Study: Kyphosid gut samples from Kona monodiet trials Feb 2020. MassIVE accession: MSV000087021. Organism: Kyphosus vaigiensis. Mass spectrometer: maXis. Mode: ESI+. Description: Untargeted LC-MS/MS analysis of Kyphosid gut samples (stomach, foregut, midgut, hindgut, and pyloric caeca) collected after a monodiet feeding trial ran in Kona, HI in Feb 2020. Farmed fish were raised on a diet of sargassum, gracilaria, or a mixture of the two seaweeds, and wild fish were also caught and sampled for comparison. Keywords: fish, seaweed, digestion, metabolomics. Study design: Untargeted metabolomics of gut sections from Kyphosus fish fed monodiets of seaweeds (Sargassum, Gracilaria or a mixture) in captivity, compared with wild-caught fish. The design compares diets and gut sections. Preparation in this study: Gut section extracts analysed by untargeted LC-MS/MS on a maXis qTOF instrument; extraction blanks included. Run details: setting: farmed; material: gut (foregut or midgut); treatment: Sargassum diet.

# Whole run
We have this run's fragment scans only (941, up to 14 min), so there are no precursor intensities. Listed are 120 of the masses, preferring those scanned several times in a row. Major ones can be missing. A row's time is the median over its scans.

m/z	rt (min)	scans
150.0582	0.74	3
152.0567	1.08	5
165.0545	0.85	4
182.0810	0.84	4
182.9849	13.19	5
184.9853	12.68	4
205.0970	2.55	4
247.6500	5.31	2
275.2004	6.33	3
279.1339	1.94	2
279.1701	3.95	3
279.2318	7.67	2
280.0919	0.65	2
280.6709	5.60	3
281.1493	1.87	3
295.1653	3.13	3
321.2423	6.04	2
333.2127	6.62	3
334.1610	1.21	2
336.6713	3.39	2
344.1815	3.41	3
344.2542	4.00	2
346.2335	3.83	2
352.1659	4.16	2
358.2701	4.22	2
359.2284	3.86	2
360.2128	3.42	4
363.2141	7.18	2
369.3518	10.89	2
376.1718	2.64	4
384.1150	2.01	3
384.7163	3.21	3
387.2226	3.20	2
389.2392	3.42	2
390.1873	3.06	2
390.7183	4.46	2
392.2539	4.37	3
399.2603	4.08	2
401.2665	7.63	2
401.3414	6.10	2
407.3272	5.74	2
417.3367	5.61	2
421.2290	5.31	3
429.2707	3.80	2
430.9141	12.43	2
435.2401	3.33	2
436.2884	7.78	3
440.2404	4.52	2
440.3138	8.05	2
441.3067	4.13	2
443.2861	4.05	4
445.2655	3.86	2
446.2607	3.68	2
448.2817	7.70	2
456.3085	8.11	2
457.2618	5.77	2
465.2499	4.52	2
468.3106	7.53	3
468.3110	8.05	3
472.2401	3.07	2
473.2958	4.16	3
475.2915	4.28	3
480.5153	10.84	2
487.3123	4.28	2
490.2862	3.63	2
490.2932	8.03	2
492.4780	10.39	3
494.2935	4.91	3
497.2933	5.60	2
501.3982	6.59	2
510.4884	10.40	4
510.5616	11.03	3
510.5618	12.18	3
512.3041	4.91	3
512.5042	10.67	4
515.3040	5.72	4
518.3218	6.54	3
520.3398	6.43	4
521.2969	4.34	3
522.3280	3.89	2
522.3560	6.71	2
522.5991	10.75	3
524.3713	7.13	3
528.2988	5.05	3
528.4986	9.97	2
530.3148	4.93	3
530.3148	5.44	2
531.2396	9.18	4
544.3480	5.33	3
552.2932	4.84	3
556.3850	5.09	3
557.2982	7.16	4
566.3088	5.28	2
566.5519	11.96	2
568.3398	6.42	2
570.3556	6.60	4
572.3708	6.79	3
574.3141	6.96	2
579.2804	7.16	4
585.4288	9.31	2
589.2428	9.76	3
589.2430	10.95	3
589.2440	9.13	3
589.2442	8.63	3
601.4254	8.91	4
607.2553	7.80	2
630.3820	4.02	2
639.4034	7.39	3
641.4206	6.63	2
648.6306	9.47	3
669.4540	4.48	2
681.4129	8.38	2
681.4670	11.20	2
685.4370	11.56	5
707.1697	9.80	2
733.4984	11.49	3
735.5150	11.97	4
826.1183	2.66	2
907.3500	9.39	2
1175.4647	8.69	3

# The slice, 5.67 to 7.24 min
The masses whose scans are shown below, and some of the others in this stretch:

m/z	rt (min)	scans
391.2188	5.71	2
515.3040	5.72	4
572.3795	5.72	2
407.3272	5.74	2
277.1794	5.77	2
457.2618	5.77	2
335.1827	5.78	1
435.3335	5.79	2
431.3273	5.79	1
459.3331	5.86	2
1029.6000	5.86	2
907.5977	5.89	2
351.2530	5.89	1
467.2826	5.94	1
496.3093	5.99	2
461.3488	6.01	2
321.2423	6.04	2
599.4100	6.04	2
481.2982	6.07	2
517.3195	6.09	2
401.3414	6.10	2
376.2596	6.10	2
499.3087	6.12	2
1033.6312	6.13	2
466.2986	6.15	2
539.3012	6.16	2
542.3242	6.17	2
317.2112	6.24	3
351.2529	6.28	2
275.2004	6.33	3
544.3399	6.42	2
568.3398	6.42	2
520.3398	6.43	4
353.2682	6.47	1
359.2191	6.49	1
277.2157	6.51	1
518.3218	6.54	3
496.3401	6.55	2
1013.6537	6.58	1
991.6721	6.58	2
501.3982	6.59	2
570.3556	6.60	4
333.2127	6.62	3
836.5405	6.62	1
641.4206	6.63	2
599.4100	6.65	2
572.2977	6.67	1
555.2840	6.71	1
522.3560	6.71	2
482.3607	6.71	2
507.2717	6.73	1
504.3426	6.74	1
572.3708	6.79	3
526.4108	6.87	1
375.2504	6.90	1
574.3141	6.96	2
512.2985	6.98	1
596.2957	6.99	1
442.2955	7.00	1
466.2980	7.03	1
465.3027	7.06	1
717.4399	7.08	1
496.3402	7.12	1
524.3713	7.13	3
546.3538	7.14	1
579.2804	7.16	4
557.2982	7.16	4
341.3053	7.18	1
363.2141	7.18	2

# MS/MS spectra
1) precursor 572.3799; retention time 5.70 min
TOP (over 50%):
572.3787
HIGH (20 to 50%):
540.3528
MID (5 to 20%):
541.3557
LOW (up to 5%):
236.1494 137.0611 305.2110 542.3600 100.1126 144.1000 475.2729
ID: Precursor loses CH4O to 540.3528. Low-mass fragments fit 100.1126 C6H14N+.

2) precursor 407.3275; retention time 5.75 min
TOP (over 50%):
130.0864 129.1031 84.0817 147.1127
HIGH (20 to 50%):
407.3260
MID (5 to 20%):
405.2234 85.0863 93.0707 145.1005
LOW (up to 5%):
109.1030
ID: Ion C24H43N2O3+, likely [M+H]+ of C24H42N2O3; structure open.
Fragment ions: 84.0817 = C5H10N+; 93.0707 = C7H9+; 129.1031 = C6H13N2O+; 130.0864 = C6H12NO2+; 145.1005 = C11H13+; 147.1127 = C6H15N2O2+; 407.3260 = C24H43N2O3+ precursor

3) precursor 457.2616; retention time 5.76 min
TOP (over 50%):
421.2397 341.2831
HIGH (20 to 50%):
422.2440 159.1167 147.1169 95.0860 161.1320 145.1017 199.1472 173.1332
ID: Composition C24H41O6S+; not identified further. Likely class: Steroids and steroid derivatives.
Possible structures for C24H42O7S [M+H-H2O]+ (probability): Petromyzonol sulfate, CC(CCCOS(=O)(=O)O)C1CCC2C3C(O)CC4CC(O)CCC4(C)C3CC(O)C12C (26%); not listed (74%)
Fragment ions: 95.0860 = C7H11+; 145.1017 = C11H13+; 147.1169 = C11H15+; 159.1167 = C12H15+; 161.1320 = C12H17+; 173.1332 = C13H17+; 421.2397 = C24H37O4S+ (2 H2O lost)

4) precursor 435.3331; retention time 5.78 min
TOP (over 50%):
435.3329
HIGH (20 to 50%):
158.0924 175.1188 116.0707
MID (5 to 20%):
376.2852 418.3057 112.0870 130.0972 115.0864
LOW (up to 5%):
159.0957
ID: Ion C24H43N4O3+, likely [M+H]+ of C24H42N4O3; structure open. Likely class: Carboxylic acids and derivatives.
Fragment ions: 112.0870 = C5H10N3+; 115.0864 = C5H11N2O+; 116.0707 = C5H10NO2+; 130.0972 = C5H12N3O+; 158.0924 = C6H12N3O2+; 175.1188 = C6H15N4O2+; 376.2852 = C23H38NO3+ (CH5N3 lost); 418.3057 = C24H40N3O3+ (NH3 lost); 435.3329 = C24H43N4O3+ precursor

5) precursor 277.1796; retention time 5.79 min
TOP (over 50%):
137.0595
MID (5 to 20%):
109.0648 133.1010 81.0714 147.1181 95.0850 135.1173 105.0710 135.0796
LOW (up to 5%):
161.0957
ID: Composition C17H25O3+; not identified further.
Fragment ions: 95.0850 = C7H11+ (C10H14O3 lost); 109.0648 = C7H9O+ (C10H16O2 lost); 133.1010 = C10H13+ (C7H12O3 lost); 135.0796 = C9H11O+ (C8H14O2 lost); 135.1173 = C10H15+ (C7H10O3 lost); 137.0595 = C8H9O2+ (C9H16O lost); 161.0957 = C11H13O+ (C6H12O2 lost)

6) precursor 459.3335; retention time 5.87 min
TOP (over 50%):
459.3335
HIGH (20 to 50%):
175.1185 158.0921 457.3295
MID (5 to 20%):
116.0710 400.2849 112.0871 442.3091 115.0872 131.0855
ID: Ion C26H43N4O3+, likely [M+H]+ of C26H42N4O3; structure open. Likely class: Carboxylic acids and derivatives.
Fragment ions: 112.0871 = C5H10N3+; 115.0872 = C5H11N2O+; 116.0710 = C5H10NO2+; 131.0855 = C10H11+; 158.0921 = C6H12N3O2+; 175.1185 = C6H15N4O2+; 400.2849 = C25H38NO3+ (CH5N3 lost)

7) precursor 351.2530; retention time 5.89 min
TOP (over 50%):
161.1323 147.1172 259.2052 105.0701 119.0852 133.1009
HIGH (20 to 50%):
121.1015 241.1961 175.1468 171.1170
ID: A weak lead: MG 18:4, C21H34O4, [M+H]+.
Fragment ions: 105.0701 = C8H9+; 119.0852 = C9H11+; 121.1015 = C9H13+; 133.1009 = C10H13+; 147.1172 = C11H15+; 161.1323 = C12H17+ (C9H18O4 lost); 171.1170 = C13H15+; 241.1961 = C18H25+; 259.2052 = C18H27O+ (C3H8O3 lost)

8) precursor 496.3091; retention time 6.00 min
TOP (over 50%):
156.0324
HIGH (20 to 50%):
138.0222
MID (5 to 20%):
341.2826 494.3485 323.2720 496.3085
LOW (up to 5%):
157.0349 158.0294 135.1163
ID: Tentatively CC(CCC(=O)NC(CO)CS(=O)(=O)O)C1CCC2C3CCC4CC(O)CCC4(C)C3CCC12C or a related isomer (C27H47NO6S, [M+H-H2O]+).
Possible structures for C27H47NO6S [M+H-H2O]+ (probability): CC(CCC(=O)NC(CO)CS(=O)(=O)O)C1CCC2C3CCC4CC(O)CCC4(C)C3CCC12C (40%); CC(CCC(=O)NCC(O)CS(=O)(=O)O)C1CCC2C3CCC4CC(O)CCC4(C)C3CCC12C (in silico) (6%); not listed (54%)
Fragment ions: 135.1163 = C10H15+; 138.0222 = C3H8NO3S+; 156.0324 = C3H10NO4S+; 496.3085 = C27H46NO5S+ precursor

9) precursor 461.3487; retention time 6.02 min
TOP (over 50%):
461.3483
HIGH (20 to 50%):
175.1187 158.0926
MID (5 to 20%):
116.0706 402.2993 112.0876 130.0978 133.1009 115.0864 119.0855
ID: FA 20:4 amide of arginine, C26H44N4O3, [M+H]+ (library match).
Fragment ions: 112.0876 = C5H10N3+; 115.0864 = C5H11N2O+; 116.0706 = C5H10NO2+; 119.0855 = C9H11+; 130.0978 = C5H12N3O+; 133.1009 = C10H13+; 158.0926 = C6H12N3O2+; 175.1187 = C6H15N4O2+; 461.3483 = C26H45N4O3+ precursor

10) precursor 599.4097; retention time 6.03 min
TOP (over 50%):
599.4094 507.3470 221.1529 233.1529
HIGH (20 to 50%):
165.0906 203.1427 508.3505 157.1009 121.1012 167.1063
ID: Composition C40H55O4+; not identified further.
Fragment ions: 121.1012 = C9H13+; 157.1009 = C12H13+; 165.0906 = C10H13O2+; 167.1063 = C10H15O2+; 203.1427 = C14H19O+; 221.1529 = C14H21O2+; 233.1529 = C15H21O2+; 507.3470 = C33H47O4+ (C7H8 lost); 599.4094 = C40H55O4+ precursor

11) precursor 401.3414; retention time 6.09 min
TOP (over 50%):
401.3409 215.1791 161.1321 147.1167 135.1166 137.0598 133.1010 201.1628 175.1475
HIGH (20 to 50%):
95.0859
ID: Composition C27H45O2+; not identified further. Likely class: Steroids and steroid derivatives.
Possible structures (probability): CC(CCCC(CO)CO)C1CCC2C3C(O)CC4CC(O)CCC4(C)C3CCC12C as [M+H-2H2O]+ (15%); 3beta-Hydroxy-5beta-cholestan-26-oic acid, CC(CCCC(C)C1CCC2C3CCC4CC(O)CCC4(C)C3CCC12C)C(=O)O as [M+H-H2O]+ (4%); not listed (81%)
Fragment ions: 95.0859 = C7H11+; 133.1010 = C10H13+; 135.1166 = C10H15+; 137.0598 = C8H9O2+; 147.1167 = C11H15+; 161.1321 = C12H17+; 175.1475 = C13H19+; 215.1791 = C16H23+ (C11H22O2 lost); 401.3409 = C27H45O2+ precursor

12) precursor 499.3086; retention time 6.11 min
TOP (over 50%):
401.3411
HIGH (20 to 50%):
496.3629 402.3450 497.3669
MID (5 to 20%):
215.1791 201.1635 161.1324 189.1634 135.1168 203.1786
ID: Composition C27H47O6S+; not identified further. Likely class: Steroids and steroid derivatives.
Fragment ions: 135.1168 = C10H15+; 161.1324 = C12H17+; 189.1634 = C14H21+; 201.1635 = C15H21+; 215.1791 = C16H23+; 401.3411 = C27H45O2+ (H2O4S lost)

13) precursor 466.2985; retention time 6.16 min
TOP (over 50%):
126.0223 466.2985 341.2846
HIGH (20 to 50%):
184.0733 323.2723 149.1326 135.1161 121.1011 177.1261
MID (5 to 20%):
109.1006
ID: The ion is best explained as C26H44NO4S+.
Fragment ions: 109.1006 = C8H13+; 121.1011 = C9H13+; 126.0223 = C2H8NO3S+; 135.1161 = C10H15+; 149.1326 = C11H17+; 341.2846 = C24H37O+ (C2H7NO3S lost); 466.2985 = C26H44NO4S+ precursor

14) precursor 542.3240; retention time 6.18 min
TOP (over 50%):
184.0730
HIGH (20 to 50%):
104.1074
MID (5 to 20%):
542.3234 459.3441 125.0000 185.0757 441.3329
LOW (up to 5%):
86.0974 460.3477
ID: Fragments are those of a lysophosphatidylcholine. Mass fits LPC 20:5, C28H48NO7P, as [M+H]+.
Fragment ions: 86.0974 = C5H12N+; 104.1074 = C5H14NO+; 125.0000 = C2H6O4P+; 184.0730 = C5H15NO4P+; 542.3234 = C28H49NO7P+ precursor

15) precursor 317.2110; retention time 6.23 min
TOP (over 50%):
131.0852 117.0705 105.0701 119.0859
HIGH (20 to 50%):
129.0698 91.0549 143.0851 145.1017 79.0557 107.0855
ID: Ion C20H29O3+, likely [M+H]+ of C20H28O3; structure open.
Possible structures for C20H28O3 [M+H]+ (probability): CCC=CCC1C(=O)C=CC1CC=CCC=CCCCC(=O)O (8%); 15-deoxy-PGJ2, CCCCCC=CC=C1C(=O)C=CC1CC=CCCCC(=O)O (7%); CC(C)c1ccc2c(c1)C(O)CC1C(C)(C(=O)O)CCCC21C (7%); CCC=CC=COC=CC=CCC=CCC=CCCCC(=O)O (5%); not listed (73%)
Fragment ions: 91.0549 = C7H7+; 105.0701 = C8H9+; 107.0855 = C8H11+; 117.0705 = C9H9+; 119.0859 = C9H11+ (C11H18O3 lost); 129.0698 = C10H9+ (C10H20O3 lost); 131.0852 = C10H11+ (C10H18O3 lost); 143.0851 = C11H11+ (C9H18O3 lost); 145.1017 = C11H13+ (C9H16O3 lost)

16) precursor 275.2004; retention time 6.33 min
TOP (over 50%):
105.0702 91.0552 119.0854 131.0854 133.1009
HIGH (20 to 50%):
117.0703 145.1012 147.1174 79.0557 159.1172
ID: Composition C18H27O2+; not identified further. Likely class: Fatty Acyls.
Fragment ions: 91.0552 = C7H7+ (C11H20O2 lost); 105.0702 = C8H9+ (C10H18O2 lost); 117.0703 = C9H9+ (C9H18O2 lost); 119.0854 = C9H11+ (C9H16O2 lost); 131.0854 = C10H11+ (C8H16O2 lost); 133.1009 = C10H13+ (C8H14O2 lost); 145.1012 = C11H13+ (C7H14O2 lost); 147.1174 = C11H15+ (C7H12O2 lost); 159.1172 = C12H15+ (C6H12O2 lost)

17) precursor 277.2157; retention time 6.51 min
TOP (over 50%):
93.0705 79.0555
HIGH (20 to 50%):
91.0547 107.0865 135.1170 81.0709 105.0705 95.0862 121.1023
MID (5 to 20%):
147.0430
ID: Low-mass fragments fit 135.1170 C10H15+, 105.0705 C8H9+, 93.0705 C7H9+, 91.0547 C7H7+. Possible markers: 91.0547 (benzyl or tropylium).

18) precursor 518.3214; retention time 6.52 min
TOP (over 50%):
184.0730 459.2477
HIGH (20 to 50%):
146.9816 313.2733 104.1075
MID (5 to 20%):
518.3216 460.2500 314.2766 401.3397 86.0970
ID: Composition C24H50NNaO7P+; not identified further. Likely class: Glycerophospholipids.
Fragment ions: 86.0970 = C5H12N+; 104.1075 = C5H14NO+; 146.9816 = C2H5NaO4P+; 313.2733 = C19H37O3+; 459.2477 = C21H41NaO7P+ (C3H9N lost); 518.3216 = C24H50NNaO7P+ precursor

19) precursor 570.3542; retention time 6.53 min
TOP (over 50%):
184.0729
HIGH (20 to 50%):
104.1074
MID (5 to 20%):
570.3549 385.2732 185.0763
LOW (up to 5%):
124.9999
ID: Fragments are those of a lysophosphatidylcholine. Mass fits LPC 22:5, C30H52NO7P, as [M+H]+.
Fragment ions: 104.1074 = C5H14NO+; 124.9999 = C2H6O4P+; 184.0729 = C5H15NO4P+; 385.2732 = C25H37O3+; 570.3549 = C30H53NO7P+ precursor

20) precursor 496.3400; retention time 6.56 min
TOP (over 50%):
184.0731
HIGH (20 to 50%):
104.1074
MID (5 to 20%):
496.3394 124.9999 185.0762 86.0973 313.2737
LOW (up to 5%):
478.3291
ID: Lipid: LPC 16:0 (C24H50NO7P, [M+H]+).
Fragment ions: 86.0973 = C5H12N+; 104.1074 = C5H14NO+; 124.9999 = C2H6O4P+; 184.0731 = C5H15NO4P+; 313.2737 = C19H37O3+ (C5H14NO4P lost); 478.3291 = C24H49NO6P+ (H2O lost); 496.3394 = C24H51NO7P+ precursor

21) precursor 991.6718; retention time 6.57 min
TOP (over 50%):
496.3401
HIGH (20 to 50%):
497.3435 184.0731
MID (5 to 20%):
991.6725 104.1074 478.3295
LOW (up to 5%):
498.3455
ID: Elutes with scan 20, and the two masses fit one molecule, C24H50NO7P, as [M+H]+ there and [2M+H]+ here. So this ion is probably C48H101N2O14P2+.
Fragment ions: 104.1074 = C5H14NO+; 184.0731 = C5H15NO4P+; 478.3295 = C24H49NO6P+; 496.3401 = C24H51NO7P+; 991.6725 = C48H101N2O14P2+ precursor

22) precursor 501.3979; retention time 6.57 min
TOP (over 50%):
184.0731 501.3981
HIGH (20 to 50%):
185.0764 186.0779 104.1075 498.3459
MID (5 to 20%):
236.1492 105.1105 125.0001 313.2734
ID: Low-mass fragments fit 104.1075 C5H14NO+. Possible markers: 104.1075 (choline).

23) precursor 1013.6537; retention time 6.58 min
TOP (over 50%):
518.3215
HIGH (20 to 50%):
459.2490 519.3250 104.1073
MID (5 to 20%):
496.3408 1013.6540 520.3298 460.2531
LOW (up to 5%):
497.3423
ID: Appears at about the same time as scan 20, and together they fit one molecule, C24H50NO7P, as [M+H]+ there and [2M+Na]+ here. So this ion is probably C48H100N2NaO14P2+.
Fragment ions: 104.1073 = C5H14NO+; 518.3215 = C24H50NNaO7P+; 1013.6540 = C48H100N2NaO14P2+ precursor

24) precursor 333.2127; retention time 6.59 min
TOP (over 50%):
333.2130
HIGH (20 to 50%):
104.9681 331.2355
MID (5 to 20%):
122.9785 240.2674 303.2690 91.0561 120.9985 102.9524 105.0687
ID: Unassigned.

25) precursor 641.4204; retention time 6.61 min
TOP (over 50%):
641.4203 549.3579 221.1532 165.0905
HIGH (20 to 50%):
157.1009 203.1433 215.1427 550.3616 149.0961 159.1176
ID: Ion C42H57O5+, likely [M+H]+ of C42H56O5; structure open. A better scan would help confirm this.
Possible structures for C42H58O6 [M+H-H2O]+ (probability): Fucoxanthin, CC(=O)OC1CC(C)(C)C(=C=CC(C)=CC=CC(C)=CC=CC=C(C)C=CC=C(C)C(=O)CC23OC2(C)CC(O)CC3(C)C)C(C)(O)C1 (18%); not listed (82%)
Fragment ions: 149.0961 = C10H13O+; 157.1009 = C12H13+; 159.1176 = C12H15+; 165.0905 = C10H13O2+; 203.1433 = C14H19O+; 215.1427 = C15H19O+; 221.1532 = C14H21O2+; 549.3579 = C35H49O5+ (C7H8 lost); 641.4203 = C42H57O5+ precursor

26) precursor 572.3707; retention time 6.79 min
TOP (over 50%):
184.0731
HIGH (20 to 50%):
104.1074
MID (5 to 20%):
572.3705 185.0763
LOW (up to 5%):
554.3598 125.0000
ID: Level 3: LPC 22:4 | C30H54NO7P | [M+H]+.
Fragment ions: 104.1074 = C5H14NO+; 125.0000 = C2H6O4P+; 184.0731 = C5H15NO4P+; 554.3598 = C30H53NO6P+ (H2O lost); 572.3705 = C30H55NO7P+ precursor

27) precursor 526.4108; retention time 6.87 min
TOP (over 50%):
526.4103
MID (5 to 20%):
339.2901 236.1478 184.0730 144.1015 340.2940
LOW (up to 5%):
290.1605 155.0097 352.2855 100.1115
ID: Lipid: LDGTS 20:2 (C30H55NO6, [M+H]+).
Fragment ions: 100.1115 = C6H14N+; 144.1015 = C7H14NO2+; 290.1605 = C13H24NO6+; 339.2901 = C21H39O3+ (C9H17NO3 lost); 352.2855 = C21H38NO3+ (C9H18O3 lost); 526.4103 = C30H56NO6+ precursor

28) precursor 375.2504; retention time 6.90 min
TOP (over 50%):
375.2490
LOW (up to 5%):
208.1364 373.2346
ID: Tentative composition C21H36NaO4+. A better scan would help confirm this.

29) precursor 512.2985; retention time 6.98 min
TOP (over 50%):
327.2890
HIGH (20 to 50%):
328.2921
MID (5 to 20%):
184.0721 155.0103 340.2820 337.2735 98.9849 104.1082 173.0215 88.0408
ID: Composition C23H47NO9P+; not identified further. Likely class: Glycerophospholipids.
Fragment ions: 98.9849 = H4O4P+; 155.0103 = C3H8O5P+; 173.0215 = C3H10O6P+; 327.2890 = C20H39O3+ (C3H8NO6P lost); 337.2735 = C21H37O3+

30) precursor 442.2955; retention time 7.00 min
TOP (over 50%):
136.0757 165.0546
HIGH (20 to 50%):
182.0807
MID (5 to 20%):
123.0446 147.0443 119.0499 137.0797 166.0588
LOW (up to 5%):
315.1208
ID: A weak lead: FA 18:3 amide of tyrosine, C27H39NO4, [M+H]+.
Fragment ions: 119.0499 = C8H7O+; 123.0446 = C7H7O2+; 136.0757 = C8H10NO+; 147.0443 = C9H7O2+; 165.0546 = C9H9O3+; 182.0807 = C9H12NO3+

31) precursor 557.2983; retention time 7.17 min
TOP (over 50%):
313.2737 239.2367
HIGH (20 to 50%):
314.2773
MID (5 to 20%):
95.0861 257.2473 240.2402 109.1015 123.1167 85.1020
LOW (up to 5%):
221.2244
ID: A weak lead: SQMG 16:0, C25H48O11S, [M+H]+.
Fragment ions: 85.1020 = C6H13+; 95.0861 = C7H11+; 109.1015 = C8H13+; 123.1167 = C9H15+; 239.2367 = C16H31O+; 257.2473 = C16H33O2+; 313.2737 = C19H37O3+

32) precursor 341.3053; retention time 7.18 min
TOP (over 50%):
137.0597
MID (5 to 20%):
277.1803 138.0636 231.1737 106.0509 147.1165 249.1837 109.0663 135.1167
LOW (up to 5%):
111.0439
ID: Formula candidates: C21H41O3+, score 0.63. Assuming C21H41O3+: assigned product ions: 147.1165 C11H15+, 135.1167 C10H15+, 111.0439 C6H7O2+.

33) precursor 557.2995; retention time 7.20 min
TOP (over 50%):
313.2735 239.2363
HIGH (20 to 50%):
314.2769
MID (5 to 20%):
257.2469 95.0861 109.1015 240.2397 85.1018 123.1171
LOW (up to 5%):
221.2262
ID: A weak lead: SQMG 16:0, C25H48O11S, [M+H]+.
Fragment ions: 85.1018 = C6H13+; 95.0861 = C7H11+; 109.1015 = C8H13+; 123.1171 = C9H15+; 221.2262 = C16H29+; 239.2363 = C16H31O+; 257.2469 = C16H33O2+; 313.2735 = C19H37O3+

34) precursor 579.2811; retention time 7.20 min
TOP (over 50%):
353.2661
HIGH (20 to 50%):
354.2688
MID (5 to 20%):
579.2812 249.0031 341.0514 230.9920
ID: Comes out with scan 31, and together they fit one molecule, C25H48O11S, as [M+H]+ there and [M+Na]+ here. Likely the lipid SQMG 16:0 (C25H48O11S, [M+Na]+).
Fragment ions: 341.0514 = C9H18NaO10S+; 353.2661 = C19H38NaO4+; 579.2812 = C25H48NaO11S+ precursor

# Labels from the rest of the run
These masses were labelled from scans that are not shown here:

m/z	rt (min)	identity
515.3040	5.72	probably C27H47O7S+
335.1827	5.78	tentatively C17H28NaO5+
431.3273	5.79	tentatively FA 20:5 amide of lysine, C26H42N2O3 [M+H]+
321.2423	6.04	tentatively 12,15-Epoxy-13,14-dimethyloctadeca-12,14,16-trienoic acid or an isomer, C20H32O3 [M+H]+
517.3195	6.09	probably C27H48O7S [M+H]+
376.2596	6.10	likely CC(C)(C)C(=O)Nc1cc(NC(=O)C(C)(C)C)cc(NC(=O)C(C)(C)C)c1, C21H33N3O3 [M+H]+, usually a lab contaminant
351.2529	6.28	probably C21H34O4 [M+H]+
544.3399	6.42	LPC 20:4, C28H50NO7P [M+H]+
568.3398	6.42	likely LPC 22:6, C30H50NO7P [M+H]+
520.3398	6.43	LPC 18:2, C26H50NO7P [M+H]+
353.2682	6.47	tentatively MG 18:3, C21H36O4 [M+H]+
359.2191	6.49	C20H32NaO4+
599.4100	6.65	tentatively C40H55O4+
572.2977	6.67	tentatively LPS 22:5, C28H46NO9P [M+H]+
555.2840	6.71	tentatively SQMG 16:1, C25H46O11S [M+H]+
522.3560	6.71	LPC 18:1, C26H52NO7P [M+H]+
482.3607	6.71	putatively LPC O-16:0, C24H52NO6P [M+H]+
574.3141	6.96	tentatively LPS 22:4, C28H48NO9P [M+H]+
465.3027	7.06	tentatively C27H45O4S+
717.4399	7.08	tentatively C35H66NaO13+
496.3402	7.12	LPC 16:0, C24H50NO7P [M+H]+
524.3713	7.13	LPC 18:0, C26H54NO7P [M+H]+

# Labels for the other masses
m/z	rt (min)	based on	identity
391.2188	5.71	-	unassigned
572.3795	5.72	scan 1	unassigned
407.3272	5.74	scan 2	probably C24H42N2O3 [M+H]+
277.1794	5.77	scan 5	C17H25O3+
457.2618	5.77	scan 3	C24H41O6S+
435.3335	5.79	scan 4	probably C24H42N4O3 [M+H]+
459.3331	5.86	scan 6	probably C26H42N4O3 [M+H]+
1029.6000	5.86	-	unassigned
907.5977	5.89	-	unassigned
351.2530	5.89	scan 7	tentatively MG 18:4, C21H34O4 [M+H]+
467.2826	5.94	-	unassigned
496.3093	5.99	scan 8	tentatively CC(CCC(=O)NC(CO)CS(=O)(=O)O)C1CCC2C3CCC4CC(O)CCC4(C)C3CCC12C or an isomer, C27H47NO6S [M+H-H2O]+
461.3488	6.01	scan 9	putatively FA 20:4 amide of arginine, C26H44N4O3 [M+H]+
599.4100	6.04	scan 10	C40H55O4+
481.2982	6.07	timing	probably [M+H-2H2O]+ of the molecule that gives 517.3195 (C27H48O7S)
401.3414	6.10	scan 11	C27H45O2+
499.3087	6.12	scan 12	C27H47O6S+
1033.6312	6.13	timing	probably [2M+H]+ of the molecule that gives 517.3195 (C27H48O7S)
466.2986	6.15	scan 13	C26H44NO4S+
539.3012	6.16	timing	probably [M+Na]+ of the molecule that gives 517.3195 (C27H48O7S)
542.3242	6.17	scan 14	LPC 20:5, C28H48NO7P [M+H]+
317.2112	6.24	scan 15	probably C20H28O3 [M+H]+
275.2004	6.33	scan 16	C18H27O2+
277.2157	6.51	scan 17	unassigned
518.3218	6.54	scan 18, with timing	probably [M+Na]+ of the molecule that gives 496.3401 (LPC 16:0)
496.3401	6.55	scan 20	LPC 16:0, C24H50NO7P [M+H]+
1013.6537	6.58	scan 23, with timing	probably [2M+Na]+ of the molecule that gives 496.3401 (LPC 16:0)
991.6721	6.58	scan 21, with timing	probably [2M+H]+ of the molecule that gives 496.3401 (LPC 16:0)
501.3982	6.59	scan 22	unassigned
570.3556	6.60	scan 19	LPC 22:5, C30H52NO7P [M+H]+
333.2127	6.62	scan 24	unassigned
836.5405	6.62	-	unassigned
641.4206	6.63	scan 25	probably C42H56O5 [M+H]+
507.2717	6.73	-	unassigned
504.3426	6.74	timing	probably [M+Na]+ of the molecule that gives 482.3607 (putatively LPC O-16:0)
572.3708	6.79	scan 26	LPC 22:4, C30H54NO7P [M+H]+
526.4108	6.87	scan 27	LDGTS 20:2, C30H55NO6 [M+H]+
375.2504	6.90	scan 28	tentatively C21H36NaO4+
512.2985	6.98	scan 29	C23H47NO9P+
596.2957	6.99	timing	probably [M+Na]+ of the molecule that gives 574.3141 (tentatively LPS 22:4)
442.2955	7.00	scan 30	tentatively FA 18:3 amide of tyrosine, C27H39NO4 [M+H]+
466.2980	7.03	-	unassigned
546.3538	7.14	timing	probably [M+Na]+ of the molecule that gives 524.3713 (LPC 18:0)
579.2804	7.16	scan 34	likely SQMG 16:0, C25H48O11S [M+Na]+
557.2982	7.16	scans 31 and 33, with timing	probably [M+H]+ of the molecule that gives 579.2804 (likely SQMG 16:0)
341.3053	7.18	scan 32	unassigned
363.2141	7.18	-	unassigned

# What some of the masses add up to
- At 6.09 min, 4 masses probably come from one molecule, C27H48O7S: 517.3195 [M+H]+, 539.3012 [M+Na]+, 481.2982 [M+H-2H2O]+ and 1033.6312 [2M+H]+.
- At 6.55 min, 4 masses probably come from one molecule, LPC 16:0 (C24H50NO7P): 496.3401 [M+H]+, 518.3218 [M+Na]+, 991.6721 [2M+H]+ and 1013.6537 [2M+Na]+.
- At 6.71 min, 2 masses probably come from one molecule, putatively LPC O-16:0 (C24H52NO6P): 482.3607 [M+H]+ and 504.3426 [M+Na]+.
- At 6.96 min, 2 masses probably come from one molecule, tentatively LPS 22:4 (C28H48NO9P): 574.3141 [M+H]+ and 596.2957 [M+Na]+.
- At 7.13 min, 2 masses probably come from one molecule, LPC 18:0 (C26H54NO7P): 524.3713 [M+H]+ and 546.3538 [M+Na]+.
- At 7.16 min, 2 masses probably come from one molecule, likely SQMG 16:0 (C25H48O11S): 579.2804 [M+Na]+ and 557.2982 [M+H]+.